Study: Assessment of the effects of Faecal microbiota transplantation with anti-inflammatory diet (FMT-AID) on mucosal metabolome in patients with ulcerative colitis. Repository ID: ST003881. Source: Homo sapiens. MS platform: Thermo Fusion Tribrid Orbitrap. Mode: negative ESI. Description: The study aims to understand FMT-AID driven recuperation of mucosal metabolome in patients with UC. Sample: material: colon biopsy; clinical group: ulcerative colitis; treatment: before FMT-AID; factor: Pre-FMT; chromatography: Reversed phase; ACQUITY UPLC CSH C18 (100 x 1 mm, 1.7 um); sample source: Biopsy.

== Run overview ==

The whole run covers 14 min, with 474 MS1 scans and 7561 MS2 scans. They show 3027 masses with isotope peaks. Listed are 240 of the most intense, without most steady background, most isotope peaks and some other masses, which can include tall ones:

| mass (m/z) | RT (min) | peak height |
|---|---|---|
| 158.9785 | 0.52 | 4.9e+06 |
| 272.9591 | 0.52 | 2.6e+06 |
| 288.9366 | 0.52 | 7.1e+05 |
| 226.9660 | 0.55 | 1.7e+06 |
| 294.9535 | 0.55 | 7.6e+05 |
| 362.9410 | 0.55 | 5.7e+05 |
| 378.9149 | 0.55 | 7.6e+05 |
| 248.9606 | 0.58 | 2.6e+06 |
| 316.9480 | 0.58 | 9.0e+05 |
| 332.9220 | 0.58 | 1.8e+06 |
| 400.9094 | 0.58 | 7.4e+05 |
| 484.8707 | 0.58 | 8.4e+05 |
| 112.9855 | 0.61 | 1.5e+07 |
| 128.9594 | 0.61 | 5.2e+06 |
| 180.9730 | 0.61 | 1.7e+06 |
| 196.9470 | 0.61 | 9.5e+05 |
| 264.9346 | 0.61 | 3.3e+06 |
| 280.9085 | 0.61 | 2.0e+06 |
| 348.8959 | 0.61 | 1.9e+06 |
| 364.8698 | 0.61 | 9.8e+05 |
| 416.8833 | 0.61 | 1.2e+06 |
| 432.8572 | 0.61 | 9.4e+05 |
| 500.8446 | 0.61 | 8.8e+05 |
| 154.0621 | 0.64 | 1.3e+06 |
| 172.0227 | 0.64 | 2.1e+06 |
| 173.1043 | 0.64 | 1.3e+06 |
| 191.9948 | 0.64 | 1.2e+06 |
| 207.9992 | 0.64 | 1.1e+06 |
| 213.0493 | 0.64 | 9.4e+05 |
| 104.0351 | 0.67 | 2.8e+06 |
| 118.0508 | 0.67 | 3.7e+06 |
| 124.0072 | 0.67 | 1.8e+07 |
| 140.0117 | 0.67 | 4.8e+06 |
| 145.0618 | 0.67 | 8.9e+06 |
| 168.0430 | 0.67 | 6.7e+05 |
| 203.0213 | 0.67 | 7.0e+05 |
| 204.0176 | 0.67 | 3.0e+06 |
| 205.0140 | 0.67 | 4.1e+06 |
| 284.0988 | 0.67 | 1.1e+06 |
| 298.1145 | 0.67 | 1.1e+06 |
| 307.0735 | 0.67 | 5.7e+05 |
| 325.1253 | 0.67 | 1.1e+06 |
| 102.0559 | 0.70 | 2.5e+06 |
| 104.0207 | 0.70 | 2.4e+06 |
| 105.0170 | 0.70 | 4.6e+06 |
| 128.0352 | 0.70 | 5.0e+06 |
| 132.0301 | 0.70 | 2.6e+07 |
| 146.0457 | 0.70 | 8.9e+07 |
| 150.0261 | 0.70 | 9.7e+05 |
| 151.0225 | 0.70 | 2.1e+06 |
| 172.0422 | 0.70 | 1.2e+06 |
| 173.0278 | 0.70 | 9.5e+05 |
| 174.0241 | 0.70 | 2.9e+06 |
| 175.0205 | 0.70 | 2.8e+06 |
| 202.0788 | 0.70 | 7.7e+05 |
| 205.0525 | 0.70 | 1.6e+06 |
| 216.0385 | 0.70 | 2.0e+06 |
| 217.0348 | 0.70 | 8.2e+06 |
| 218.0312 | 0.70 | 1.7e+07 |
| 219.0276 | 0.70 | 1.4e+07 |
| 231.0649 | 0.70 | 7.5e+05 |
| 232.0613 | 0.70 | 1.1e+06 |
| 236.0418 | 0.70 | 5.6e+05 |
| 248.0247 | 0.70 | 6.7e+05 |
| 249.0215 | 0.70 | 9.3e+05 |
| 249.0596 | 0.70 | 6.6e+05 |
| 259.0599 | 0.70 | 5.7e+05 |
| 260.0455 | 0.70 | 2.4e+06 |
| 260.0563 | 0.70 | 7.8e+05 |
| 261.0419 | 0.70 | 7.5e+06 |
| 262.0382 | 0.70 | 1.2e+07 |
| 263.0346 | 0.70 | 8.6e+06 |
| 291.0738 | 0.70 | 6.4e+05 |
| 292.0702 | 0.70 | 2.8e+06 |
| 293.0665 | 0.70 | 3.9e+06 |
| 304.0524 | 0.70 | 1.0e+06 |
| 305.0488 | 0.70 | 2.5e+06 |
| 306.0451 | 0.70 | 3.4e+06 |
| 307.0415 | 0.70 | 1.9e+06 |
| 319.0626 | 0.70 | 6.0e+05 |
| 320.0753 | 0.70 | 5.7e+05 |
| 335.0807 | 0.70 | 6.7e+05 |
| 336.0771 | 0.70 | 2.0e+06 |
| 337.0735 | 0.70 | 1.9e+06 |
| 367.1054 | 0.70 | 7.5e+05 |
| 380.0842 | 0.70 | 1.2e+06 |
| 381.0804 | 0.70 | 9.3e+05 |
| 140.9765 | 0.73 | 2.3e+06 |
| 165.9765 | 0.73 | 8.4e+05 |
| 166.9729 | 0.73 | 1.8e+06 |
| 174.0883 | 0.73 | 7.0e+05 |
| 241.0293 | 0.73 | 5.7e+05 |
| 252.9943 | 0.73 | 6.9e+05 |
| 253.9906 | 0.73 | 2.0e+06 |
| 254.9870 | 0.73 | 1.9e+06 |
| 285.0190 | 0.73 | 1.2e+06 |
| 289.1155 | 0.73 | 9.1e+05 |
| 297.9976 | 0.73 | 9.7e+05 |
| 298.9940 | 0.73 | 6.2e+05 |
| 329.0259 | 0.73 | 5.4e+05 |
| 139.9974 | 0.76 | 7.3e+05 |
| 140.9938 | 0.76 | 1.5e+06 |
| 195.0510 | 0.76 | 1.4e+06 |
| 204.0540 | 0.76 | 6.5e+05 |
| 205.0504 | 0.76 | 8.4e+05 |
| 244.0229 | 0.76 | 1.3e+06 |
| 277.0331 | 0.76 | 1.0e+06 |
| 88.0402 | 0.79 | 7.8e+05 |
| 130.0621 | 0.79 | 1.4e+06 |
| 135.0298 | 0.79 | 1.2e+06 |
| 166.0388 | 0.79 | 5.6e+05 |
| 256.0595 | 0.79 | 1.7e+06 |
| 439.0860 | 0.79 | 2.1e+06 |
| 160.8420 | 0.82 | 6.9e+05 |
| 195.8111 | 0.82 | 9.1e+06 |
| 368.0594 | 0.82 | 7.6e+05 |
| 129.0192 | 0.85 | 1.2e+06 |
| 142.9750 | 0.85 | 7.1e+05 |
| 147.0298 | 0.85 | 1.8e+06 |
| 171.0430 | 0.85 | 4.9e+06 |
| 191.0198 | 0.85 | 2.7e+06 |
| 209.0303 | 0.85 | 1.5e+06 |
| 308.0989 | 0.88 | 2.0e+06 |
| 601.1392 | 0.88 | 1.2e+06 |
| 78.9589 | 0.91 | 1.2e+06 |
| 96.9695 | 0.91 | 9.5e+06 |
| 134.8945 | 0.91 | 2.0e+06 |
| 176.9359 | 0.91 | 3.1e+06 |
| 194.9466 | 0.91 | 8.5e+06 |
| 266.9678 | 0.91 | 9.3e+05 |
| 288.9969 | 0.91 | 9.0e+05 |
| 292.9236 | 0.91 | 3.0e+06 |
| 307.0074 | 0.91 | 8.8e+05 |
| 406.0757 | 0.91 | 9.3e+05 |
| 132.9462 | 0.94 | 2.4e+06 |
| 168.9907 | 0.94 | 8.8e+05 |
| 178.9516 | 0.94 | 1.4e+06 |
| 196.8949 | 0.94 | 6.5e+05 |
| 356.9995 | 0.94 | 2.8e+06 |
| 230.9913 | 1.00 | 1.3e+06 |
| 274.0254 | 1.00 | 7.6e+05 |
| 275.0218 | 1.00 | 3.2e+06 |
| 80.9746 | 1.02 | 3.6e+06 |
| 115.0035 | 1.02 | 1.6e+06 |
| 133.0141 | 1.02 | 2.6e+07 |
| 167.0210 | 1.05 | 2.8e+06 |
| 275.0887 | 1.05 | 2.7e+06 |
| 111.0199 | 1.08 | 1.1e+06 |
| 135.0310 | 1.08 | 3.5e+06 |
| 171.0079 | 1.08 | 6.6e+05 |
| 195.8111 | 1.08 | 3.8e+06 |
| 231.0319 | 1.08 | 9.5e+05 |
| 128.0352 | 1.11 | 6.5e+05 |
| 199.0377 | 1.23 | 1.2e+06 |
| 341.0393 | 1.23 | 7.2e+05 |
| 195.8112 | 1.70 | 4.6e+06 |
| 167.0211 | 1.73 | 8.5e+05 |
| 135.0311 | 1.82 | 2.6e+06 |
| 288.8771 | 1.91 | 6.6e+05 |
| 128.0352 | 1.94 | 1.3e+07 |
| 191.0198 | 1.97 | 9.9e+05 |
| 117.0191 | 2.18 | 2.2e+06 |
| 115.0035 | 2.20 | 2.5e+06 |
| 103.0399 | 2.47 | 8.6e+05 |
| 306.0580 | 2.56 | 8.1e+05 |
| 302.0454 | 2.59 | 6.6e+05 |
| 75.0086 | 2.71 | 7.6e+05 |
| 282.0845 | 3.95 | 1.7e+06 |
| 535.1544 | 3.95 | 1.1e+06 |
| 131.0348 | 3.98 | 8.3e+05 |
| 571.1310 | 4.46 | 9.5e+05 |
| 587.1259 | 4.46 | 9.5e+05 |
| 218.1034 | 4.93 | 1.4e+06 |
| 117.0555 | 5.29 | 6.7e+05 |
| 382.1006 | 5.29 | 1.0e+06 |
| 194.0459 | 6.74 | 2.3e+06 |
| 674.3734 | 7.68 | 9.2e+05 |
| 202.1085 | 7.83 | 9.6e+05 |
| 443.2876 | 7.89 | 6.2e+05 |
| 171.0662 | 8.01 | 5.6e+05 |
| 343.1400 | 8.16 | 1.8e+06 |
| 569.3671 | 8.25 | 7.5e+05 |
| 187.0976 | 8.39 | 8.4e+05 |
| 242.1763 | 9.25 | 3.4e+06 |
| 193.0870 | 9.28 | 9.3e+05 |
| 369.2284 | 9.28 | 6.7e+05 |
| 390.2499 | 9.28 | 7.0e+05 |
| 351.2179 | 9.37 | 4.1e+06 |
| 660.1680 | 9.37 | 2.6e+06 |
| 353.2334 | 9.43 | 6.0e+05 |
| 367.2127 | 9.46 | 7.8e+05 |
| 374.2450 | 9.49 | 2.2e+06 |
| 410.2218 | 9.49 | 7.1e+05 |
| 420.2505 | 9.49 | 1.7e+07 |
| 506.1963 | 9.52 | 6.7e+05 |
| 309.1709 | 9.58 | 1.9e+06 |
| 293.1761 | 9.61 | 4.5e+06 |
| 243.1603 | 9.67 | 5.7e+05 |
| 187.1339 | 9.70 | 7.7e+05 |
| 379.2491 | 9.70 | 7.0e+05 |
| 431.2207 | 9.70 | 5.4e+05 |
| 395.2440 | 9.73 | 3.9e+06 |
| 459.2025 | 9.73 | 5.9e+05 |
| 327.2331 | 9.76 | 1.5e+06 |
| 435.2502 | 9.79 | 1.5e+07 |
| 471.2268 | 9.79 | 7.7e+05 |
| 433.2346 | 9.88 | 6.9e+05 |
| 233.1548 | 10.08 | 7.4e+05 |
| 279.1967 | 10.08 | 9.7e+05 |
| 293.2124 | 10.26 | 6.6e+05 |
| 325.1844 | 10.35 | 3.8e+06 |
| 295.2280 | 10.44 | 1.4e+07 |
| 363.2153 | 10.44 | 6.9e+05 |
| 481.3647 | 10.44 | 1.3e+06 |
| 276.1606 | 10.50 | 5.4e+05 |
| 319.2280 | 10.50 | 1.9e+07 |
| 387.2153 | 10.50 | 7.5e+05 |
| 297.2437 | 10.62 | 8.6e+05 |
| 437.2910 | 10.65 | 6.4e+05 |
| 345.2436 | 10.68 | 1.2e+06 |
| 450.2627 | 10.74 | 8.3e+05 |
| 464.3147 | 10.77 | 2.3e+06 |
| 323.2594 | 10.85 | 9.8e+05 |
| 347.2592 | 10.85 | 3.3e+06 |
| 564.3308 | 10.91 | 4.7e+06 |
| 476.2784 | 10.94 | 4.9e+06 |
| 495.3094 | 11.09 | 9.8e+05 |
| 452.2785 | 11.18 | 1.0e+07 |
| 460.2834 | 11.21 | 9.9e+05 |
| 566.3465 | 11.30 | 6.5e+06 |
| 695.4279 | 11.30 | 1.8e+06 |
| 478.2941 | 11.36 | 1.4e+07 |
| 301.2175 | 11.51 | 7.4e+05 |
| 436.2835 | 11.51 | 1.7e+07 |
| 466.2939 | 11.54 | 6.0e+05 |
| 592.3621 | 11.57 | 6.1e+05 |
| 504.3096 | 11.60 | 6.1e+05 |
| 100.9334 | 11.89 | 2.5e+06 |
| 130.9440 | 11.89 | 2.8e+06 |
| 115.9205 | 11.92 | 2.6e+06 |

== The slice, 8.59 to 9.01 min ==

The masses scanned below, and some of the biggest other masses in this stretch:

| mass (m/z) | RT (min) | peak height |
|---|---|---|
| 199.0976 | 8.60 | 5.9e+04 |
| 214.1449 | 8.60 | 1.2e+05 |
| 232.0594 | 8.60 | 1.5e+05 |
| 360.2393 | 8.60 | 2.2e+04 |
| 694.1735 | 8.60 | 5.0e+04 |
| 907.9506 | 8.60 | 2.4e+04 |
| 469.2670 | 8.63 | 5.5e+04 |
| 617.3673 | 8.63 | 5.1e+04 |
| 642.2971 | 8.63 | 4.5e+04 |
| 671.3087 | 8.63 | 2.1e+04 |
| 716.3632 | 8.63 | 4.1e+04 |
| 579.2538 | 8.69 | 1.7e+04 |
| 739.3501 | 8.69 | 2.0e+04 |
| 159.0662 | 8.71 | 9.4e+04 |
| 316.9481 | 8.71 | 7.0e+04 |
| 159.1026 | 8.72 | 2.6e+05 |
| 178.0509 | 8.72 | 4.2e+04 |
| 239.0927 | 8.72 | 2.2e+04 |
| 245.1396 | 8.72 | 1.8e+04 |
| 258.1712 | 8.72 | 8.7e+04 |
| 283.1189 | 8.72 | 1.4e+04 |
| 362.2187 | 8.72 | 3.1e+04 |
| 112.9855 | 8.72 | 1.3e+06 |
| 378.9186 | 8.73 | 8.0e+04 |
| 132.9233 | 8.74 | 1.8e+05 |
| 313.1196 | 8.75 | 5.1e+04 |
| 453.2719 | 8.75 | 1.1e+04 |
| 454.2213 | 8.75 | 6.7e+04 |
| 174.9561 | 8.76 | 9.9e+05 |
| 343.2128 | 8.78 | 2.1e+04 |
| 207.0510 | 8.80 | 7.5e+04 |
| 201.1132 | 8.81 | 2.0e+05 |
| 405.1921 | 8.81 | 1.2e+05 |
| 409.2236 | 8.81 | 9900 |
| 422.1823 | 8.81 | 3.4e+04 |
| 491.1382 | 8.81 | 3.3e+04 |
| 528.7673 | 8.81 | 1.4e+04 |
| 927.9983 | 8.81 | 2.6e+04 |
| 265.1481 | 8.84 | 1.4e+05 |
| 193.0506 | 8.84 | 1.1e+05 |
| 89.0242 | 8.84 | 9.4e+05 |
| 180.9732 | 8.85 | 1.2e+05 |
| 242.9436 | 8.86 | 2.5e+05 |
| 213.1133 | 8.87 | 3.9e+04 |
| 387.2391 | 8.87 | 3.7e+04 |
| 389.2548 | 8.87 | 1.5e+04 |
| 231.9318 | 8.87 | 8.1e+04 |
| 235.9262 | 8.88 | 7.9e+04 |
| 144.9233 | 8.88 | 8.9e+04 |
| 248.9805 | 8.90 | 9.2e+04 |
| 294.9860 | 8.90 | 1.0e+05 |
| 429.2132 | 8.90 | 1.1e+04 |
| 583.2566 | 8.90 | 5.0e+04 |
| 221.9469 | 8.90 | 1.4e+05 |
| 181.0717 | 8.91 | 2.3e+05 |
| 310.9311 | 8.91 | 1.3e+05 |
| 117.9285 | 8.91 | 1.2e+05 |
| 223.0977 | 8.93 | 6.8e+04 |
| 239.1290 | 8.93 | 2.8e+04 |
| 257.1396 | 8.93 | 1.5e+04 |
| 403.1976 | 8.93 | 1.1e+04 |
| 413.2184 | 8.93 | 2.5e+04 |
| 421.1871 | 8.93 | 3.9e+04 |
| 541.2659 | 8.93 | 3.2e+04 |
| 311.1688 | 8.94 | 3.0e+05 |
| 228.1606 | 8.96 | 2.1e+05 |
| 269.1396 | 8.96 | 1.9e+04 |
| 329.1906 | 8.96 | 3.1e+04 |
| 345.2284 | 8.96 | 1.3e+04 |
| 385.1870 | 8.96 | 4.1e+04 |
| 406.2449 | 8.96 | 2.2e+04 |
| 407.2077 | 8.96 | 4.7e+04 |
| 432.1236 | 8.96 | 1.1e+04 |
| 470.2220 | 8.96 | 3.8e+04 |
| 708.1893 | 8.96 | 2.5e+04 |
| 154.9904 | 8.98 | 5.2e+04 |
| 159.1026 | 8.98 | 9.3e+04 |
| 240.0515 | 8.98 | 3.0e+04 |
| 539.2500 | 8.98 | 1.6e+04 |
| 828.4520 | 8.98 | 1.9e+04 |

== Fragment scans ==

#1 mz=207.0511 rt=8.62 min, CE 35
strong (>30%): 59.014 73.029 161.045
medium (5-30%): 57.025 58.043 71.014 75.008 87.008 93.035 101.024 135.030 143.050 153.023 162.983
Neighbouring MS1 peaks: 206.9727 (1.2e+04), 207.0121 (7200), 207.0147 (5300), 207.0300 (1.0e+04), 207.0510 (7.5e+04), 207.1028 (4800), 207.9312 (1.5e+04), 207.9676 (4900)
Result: Fragment formulas: 161.045 C6H9O5-, 135.030 C4H7O5-, 101.024 C4H5O3-, 75.008 C2H3O3-, 73.029 C3H5O2-, 59.014 C2H3O2-. The ion is C7H11O7-. Confidence 1.00.

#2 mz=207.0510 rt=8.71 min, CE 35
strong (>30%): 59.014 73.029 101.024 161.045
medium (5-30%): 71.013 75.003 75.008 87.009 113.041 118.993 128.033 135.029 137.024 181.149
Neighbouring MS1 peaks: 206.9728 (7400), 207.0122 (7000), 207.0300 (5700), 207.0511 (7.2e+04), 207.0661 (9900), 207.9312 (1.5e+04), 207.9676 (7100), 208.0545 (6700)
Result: Peaks explained: 161.045 C6H9O5-, 101.024 C4H5O3-, 73.029 C3H5O2-, 59.014 C2H3O2-. The ion is C7H11O7-. Confidence 1.00.

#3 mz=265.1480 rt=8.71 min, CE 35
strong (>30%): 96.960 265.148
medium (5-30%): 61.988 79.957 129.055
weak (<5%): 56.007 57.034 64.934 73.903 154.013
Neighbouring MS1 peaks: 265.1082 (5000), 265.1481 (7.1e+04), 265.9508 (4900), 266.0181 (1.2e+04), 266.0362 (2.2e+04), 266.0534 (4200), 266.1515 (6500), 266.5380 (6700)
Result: Assigned ions: 129.055 C6H9O3-, 96.960 HO4S-, 57.034 C3H5O-. The ion is C12H25O4S-. Confidence 1.00. Likely class: Organic sulfuric acids and derivatives.

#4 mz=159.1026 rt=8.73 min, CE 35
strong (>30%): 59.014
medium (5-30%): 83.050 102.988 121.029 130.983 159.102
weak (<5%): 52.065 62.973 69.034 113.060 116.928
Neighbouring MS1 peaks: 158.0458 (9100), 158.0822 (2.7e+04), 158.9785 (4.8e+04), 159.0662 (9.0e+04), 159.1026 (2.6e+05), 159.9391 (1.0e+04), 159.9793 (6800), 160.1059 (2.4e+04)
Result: The ion is C8H15O3-. Confidence 0.98.

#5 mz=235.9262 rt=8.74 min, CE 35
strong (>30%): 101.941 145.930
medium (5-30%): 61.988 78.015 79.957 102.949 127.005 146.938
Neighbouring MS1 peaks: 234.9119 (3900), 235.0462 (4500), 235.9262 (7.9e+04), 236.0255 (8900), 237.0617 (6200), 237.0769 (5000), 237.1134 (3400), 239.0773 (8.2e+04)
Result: Reads as inorganic or metal-containing ion. Confidence 0.80.

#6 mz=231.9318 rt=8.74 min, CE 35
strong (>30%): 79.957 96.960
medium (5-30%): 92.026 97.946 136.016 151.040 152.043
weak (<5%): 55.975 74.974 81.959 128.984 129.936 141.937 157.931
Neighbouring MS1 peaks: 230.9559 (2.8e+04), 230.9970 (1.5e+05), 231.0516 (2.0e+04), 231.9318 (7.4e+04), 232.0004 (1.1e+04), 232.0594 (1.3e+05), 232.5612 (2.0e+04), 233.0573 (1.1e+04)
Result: Reads as inorganic or metal-containing ion. A better scan would help confirm this. Confidence 0.78. The spectrum may be mixed.

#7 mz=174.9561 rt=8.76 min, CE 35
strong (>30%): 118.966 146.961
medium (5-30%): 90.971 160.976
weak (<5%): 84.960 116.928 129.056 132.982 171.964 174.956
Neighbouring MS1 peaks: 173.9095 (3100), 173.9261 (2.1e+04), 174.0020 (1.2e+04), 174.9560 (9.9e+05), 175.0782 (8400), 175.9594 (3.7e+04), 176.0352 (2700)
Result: Probably not a sample metabolite as such: calcium adduct ion, CaC3H3O6-. Confidence 0.89.

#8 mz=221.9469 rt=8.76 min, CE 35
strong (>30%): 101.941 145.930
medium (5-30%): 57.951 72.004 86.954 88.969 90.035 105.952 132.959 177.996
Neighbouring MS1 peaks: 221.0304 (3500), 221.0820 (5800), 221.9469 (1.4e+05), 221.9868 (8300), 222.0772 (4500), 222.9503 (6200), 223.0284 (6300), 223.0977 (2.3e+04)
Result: Reads as inorganic or metal-containing ion. Confidence 0.80.

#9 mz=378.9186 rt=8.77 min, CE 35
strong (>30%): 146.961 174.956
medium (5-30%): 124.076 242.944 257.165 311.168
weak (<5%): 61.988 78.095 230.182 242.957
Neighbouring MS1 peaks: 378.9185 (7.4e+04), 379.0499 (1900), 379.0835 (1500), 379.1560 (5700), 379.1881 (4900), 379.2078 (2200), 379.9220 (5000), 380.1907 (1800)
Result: Reads as inorganic or metal-containing ion. Confidence 0.80.

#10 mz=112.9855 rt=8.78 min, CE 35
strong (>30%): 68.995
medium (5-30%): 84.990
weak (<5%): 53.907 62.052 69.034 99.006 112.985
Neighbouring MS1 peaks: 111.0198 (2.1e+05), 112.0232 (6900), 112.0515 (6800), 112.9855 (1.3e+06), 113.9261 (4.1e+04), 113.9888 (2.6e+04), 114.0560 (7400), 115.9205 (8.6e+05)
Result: Neutral losses: CO2 to 68.995. Peaks explained: 84.990 CF3O-, 68.995 CF3-. Likely Trifluoroacetic acid, O=C(O)C(F)(F)F (C2HF3O2, [M-H]-). Confidence 0.81. Likely class: Carboxylic acids and derivatives.
Ranked candidates for C2HF3O2 [M-H]-:
  Trifluoroacetic acid, O=C(O)C(F)(F)F: 0.81
  not listed: 0.19

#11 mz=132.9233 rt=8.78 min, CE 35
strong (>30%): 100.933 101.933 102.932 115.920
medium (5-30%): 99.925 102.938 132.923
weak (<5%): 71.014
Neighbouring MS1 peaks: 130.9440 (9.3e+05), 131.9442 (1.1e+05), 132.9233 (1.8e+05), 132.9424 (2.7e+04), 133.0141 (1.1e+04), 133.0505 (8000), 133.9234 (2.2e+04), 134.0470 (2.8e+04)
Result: Reads as inorganic or metal-containing ion. Confidence 0.80.

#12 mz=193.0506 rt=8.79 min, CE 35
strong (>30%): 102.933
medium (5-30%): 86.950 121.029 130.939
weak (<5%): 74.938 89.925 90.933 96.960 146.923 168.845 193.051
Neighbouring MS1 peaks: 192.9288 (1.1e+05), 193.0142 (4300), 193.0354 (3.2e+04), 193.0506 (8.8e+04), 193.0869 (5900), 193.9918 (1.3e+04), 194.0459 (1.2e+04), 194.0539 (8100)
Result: Tentative composition C10H9O4-. Much of the strong signal is not assigned to this ion. The spectrum may be mixed.

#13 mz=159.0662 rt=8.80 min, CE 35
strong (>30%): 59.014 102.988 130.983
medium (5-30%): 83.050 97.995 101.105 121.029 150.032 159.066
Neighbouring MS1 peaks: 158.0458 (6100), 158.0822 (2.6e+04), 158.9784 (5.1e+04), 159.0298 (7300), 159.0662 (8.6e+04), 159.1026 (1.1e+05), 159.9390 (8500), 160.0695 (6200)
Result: Assigned ions: 83.050 C5H7O-, 59.014 C2H3O2-. Tentative composition C7H11O4-. Much of the strong signal is not assigned to this ion. The spectrum may be mixed.

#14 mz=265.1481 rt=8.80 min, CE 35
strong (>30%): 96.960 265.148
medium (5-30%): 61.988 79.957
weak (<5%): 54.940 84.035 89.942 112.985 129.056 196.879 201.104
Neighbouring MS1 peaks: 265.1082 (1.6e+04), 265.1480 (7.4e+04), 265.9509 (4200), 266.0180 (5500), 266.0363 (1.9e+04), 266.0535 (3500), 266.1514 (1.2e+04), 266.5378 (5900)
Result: Likely Dodecyl sulfate, CCCCCCCCCCCCOS(=O)(=O)O or a close isomer (C12H26O4S, [M-H]-). Confidence 0.72. Likely class: Organic sulfuric acids and derivatives.

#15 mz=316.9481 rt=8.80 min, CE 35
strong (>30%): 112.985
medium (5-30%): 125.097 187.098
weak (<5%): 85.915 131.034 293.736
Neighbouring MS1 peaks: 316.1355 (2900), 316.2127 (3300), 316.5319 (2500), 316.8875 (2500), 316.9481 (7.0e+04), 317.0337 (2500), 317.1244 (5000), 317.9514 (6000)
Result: Reads as inorganic or metal-containing ion. A better scan would help confirm this. Confidence 0.78.

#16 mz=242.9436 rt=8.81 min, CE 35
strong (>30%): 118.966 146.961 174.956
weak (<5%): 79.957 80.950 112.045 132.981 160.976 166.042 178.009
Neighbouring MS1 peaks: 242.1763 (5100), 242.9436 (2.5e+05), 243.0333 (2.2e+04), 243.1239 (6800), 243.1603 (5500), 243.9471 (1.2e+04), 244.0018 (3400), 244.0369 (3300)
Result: Reads as inorganic or metal-containing ion. A better scan would help confirm this. Confidence 0.78.

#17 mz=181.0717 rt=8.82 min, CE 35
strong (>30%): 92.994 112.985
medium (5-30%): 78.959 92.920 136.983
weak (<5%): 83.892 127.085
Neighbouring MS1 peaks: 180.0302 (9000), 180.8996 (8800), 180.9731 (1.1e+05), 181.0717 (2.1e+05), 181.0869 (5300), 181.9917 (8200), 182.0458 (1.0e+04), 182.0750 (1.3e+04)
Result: Tentative composition C6H13O6-. Much of the strong signal is not assigned to this ion.

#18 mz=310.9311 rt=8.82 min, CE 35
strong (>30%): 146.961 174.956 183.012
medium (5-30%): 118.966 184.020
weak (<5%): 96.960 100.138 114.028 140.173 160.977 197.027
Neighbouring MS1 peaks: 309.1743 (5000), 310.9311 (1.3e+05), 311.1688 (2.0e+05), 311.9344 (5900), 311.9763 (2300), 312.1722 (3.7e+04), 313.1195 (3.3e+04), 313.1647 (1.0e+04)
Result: Reads as inorganic or metal-containing ion. Confidence 0.80. The spectrum may be mixed.

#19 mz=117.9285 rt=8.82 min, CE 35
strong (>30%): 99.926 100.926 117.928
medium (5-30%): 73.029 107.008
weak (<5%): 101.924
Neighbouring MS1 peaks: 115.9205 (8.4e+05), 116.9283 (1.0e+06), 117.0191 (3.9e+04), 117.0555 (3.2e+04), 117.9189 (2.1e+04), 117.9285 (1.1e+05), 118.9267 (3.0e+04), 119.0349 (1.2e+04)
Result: Reads as inorganic or metal-containing ion. Confidence 0.80.

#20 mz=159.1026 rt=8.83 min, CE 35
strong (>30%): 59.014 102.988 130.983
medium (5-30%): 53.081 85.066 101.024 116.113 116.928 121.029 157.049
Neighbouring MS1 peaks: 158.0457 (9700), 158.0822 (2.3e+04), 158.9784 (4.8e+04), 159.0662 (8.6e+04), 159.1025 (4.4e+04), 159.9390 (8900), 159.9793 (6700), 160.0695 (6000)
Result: The ion is C8H15O3-. A better scan would help confirm this. Much of the strong signal is not assigned to this ion. The spectrum may be mixed.

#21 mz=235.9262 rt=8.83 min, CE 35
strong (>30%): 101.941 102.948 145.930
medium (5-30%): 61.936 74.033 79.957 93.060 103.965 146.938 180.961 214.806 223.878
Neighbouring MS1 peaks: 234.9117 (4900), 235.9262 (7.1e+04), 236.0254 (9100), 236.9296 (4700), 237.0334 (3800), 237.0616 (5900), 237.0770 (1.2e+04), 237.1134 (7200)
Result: Reads as inorganic or metal-containing ion. Confidence 0.80.

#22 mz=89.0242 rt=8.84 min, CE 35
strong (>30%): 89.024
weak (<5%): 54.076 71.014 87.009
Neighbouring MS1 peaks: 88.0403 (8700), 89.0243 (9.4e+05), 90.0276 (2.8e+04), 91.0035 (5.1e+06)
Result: Neutral losses: H2O to 71.014. Tentative composition C3H5O3-. Confidence 0.84.
Ranked candidates for C3H6O3 [M-H]-:
  Dihydroxyacetone, O=C(CO)CO: 0.36
  1,1-dihydroxypropan-2-one, CC(=O)C(O)O: 0.04
  Lactic acid, CC(O)C(=O)O: 0.03
  not listed: 0.57

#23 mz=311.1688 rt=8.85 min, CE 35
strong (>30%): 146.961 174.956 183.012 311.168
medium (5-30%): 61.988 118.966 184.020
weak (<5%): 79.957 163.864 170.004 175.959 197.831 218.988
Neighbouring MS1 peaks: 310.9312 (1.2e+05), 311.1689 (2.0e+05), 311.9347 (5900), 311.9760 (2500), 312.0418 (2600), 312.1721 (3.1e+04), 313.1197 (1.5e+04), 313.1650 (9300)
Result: C17H27O3S-; most likely C17H28O3S as [M-H]-. No structure assigned.

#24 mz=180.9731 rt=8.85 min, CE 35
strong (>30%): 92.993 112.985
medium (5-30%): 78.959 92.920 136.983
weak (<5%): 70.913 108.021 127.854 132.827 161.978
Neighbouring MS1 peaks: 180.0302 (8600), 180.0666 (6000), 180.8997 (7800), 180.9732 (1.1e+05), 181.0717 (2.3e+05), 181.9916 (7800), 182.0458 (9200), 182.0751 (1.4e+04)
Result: Likely Trifluoroacetic acid, O=C(O)C(F)(F)F (C2HF3O2, [M-H+HCOONa]-). This ion alone may not settle the call. Confidence 0.74. The spectrum may be mixed.

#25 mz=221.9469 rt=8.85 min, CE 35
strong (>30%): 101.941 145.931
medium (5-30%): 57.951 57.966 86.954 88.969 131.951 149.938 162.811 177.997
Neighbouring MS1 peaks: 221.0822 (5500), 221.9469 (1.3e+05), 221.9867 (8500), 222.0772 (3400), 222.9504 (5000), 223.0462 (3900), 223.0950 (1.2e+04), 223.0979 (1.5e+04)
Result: Reads as inorganic or metal-containing ion. Confidence 0.80.

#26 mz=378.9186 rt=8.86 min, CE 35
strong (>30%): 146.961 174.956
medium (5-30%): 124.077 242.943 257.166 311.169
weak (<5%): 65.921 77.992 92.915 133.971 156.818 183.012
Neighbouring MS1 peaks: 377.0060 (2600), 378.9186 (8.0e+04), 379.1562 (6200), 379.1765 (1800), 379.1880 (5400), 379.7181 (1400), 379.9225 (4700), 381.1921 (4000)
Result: Reads as inorganic or metal-containing ion. Confidence 0.80.

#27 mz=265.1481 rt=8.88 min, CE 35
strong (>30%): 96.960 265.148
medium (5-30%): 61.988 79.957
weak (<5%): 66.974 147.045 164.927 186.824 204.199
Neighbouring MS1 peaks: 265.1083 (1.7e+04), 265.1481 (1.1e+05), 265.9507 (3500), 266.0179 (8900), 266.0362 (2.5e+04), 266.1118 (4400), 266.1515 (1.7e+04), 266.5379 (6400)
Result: Likely Dodecyl sulfate, CCCCCCCCCCCCOS(=O)(=O)O or a close isomer (C12H26O4S, [M-H]-). Confidence 0.72. Likely class: Organic sulfuric acids and derivatives.

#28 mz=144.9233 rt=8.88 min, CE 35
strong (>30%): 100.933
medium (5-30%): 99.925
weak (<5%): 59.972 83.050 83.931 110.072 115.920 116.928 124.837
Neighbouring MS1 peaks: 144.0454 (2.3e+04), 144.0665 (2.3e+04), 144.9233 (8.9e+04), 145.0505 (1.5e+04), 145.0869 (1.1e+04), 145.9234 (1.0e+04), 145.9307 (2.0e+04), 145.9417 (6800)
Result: Reads as inorganic or metal-containing ion. Confidence 0.80.

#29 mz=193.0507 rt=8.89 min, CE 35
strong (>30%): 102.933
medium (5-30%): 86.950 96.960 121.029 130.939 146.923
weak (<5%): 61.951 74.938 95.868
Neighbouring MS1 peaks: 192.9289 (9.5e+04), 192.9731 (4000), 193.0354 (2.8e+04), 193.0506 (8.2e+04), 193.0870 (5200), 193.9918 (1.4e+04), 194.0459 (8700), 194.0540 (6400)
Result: Tentative composition C10H9O4-. Much of the strong signal is not assigned to this ion. The spectrum may be mixed.

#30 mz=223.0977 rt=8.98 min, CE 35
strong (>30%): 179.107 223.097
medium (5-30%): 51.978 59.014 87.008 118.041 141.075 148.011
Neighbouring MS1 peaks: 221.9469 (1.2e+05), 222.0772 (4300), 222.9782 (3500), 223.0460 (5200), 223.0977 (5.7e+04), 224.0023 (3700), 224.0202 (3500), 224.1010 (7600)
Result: Peaks explained: 179.107 C11H15O2-, 87.008 C3H3O3-, 59.014 C2H3O2-. C12H15O4-; most likely C12H16O4 as [M-H]-. No structure assigned. Confidence 0.95.
Ranked candidates for C12H16O4 [M-H]-:
  Olivetolcarboxylic acid, CCCCCc1cc(O)cc(O)c1C(=O)O: 0.21
  CC(=CC1CCC2CC(=O)OC1C2)C(=O)O: 0.03
  not listed: 0.76

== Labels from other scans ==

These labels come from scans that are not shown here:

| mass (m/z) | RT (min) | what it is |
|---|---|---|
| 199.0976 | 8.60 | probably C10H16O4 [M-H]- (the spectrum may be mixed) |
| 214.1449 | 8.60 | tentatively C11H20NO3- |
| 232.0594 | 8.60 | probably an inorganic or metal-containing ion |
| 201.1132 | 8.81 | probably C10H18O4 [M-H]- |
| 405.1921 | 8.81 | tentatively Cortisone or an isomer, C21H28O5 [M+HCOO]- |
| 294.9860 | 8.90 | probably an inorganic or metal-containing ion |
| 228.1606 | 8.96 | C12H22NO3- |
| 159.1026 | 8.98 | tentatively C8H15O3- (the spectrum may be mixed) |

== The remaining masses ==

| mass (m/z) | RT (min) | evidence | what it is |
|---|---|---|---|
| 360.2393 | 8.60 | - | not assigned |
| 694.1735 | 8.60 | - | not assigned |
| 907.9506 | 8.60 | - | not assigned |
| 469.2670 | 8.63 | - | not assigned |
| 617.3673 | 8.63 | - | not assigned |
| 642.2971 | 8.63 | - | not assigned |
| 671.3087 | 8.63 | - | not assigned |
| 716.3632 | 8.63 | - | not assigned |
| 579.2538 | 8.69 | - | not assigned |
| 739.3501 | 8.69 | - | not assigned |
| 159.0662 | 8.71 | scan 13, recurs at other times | tentatively C7H11O4- (the spectrum may be mixed) (perhaps background, or a peak's tail) |
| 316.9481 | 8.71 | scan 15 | probably an inorganic or metal-containing ion |
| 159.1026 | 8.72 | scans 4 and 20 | C8H15O3- |
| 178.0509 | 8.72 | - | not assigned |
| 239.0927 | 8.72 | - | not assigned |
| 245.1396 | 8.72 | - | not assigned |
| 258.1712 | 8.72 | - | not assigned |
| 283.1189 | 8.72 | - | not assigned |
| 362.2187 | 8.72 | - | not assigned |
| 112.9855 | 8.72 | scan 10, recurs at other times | likely Trifluoroacetic acid, C2HF3O2 [M-H]-, usually a lab contaminant (perhaps background, or a peak's tail) |
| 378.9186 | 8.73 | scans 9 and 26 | probably an inorganic or metal-containing ion |
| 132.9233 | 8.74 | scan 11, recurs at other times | probably an inorganic or metal-containing ion (perhaps background, or a peak's tail) |
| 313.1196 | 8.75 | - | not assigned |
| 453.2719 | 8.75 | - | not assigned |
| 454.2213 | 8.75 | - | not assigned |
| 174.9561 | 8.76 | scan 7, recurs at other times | probably a calcium adduct ion (perhaps background, or a peak's tail) |
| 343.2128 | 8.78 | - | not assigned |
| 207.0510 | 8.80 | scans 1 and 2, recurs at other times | C7H11O7- (perhaps background, or a peak's tail) |
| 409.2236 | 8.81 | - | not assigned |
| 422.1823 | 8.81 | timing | probably [M+NO3]- of the molecule that gives 405.1921 (tentatively Cortisone or an isomer) |
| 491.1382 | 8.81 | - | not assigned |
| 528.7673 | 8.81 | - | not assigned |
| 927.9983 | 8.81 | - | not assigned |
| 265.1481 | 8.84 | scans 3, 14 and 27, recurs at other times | likely Dodecyl sulfate or an isomer, C12H26O4S [M-H]-, usually a lab contaminant (perhaps background, or a peak's tail) |
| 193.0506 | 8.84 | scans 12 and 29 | tentatively C10H9O4- (the spectrum may be mixed) |
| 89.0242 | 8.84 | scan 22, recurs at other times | tentatively C3H5O3- (perhaps background, or a peak's tail) |
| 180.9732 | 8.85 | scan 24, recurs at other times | likely Trifluoroacetic acid, C2HF3O2 [M-H+HCOONa]- (the spectrum may be mixed), usually a lab contaminant (perhaps background, or a peak's tail) |
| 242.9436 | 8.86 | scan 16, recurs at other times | probably an inorganic or metal-containing ion (perhaps background, or a peak's tail) |
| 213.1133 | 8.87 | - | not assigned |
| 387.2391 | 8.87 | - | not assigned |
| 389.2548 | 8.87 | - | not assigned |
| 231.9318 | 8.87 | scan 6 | probably an inorganic or metal-containing ion |
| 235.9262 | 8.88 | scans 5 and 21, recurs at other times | probably an inorganic or metal-containing ion (perhaps background, or a peak's tail) |
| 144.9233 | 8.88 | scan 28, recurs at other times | probably an inorganic or metal-containing ion (perhaps background, or a peak's tail) |
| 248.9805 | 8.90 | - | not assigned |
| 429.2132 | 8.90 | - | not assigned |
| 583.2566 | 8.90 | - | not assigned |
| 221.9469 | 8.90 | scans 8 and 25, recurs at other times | probably an inorganic or metal-containing ion (perhaps background, or a peak's tail) |
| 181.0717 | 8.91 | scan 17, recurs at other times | tentatively C6H13O6- (the spectrum may be mixed) (perhaps background, or a peak's tail) |
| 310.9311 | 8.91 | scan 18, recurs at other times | probably an inorganic or metal-containing ion (perhaps background, or a peak's tail) |
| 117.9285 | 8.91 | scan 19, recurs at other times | probably an inorganic or metal-containing ion (perhaps background, or a peak's tail) |
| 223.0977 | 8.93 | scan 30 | probably C12H16O4 [M-H]- |
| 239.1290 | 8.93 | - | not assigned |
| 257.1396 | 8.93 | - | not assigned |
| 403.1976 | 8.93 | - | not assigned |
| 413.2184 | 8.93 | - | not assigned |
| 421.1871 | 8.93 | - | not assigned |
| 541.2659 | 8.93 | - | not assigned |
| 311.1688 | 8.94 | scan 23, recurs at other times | probably C17H28O3S [M-H]- (perhaps background, or a peak's tail) |
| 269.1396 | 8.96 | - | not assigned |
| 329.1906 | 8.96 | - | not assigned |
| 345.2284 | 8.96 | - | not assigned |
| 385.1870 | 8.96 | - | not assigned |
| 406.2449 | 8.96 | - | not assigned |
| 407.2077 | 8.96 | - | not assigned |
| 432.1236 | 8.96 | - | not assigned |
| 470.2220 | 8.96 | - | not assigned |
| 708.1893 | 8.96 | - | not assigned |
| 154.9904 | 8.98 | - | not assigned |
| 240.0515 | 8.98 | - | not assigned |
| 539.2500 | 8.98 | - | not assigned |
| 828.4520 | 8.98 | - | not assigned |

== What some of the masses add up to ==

- At 8.81 min, 2 masses probably come from one molecule, tentatively Cortisone or an isomer (C21H28O5): 405.1921 [M+HCOO]- and 422.1823 [M+NO3]-.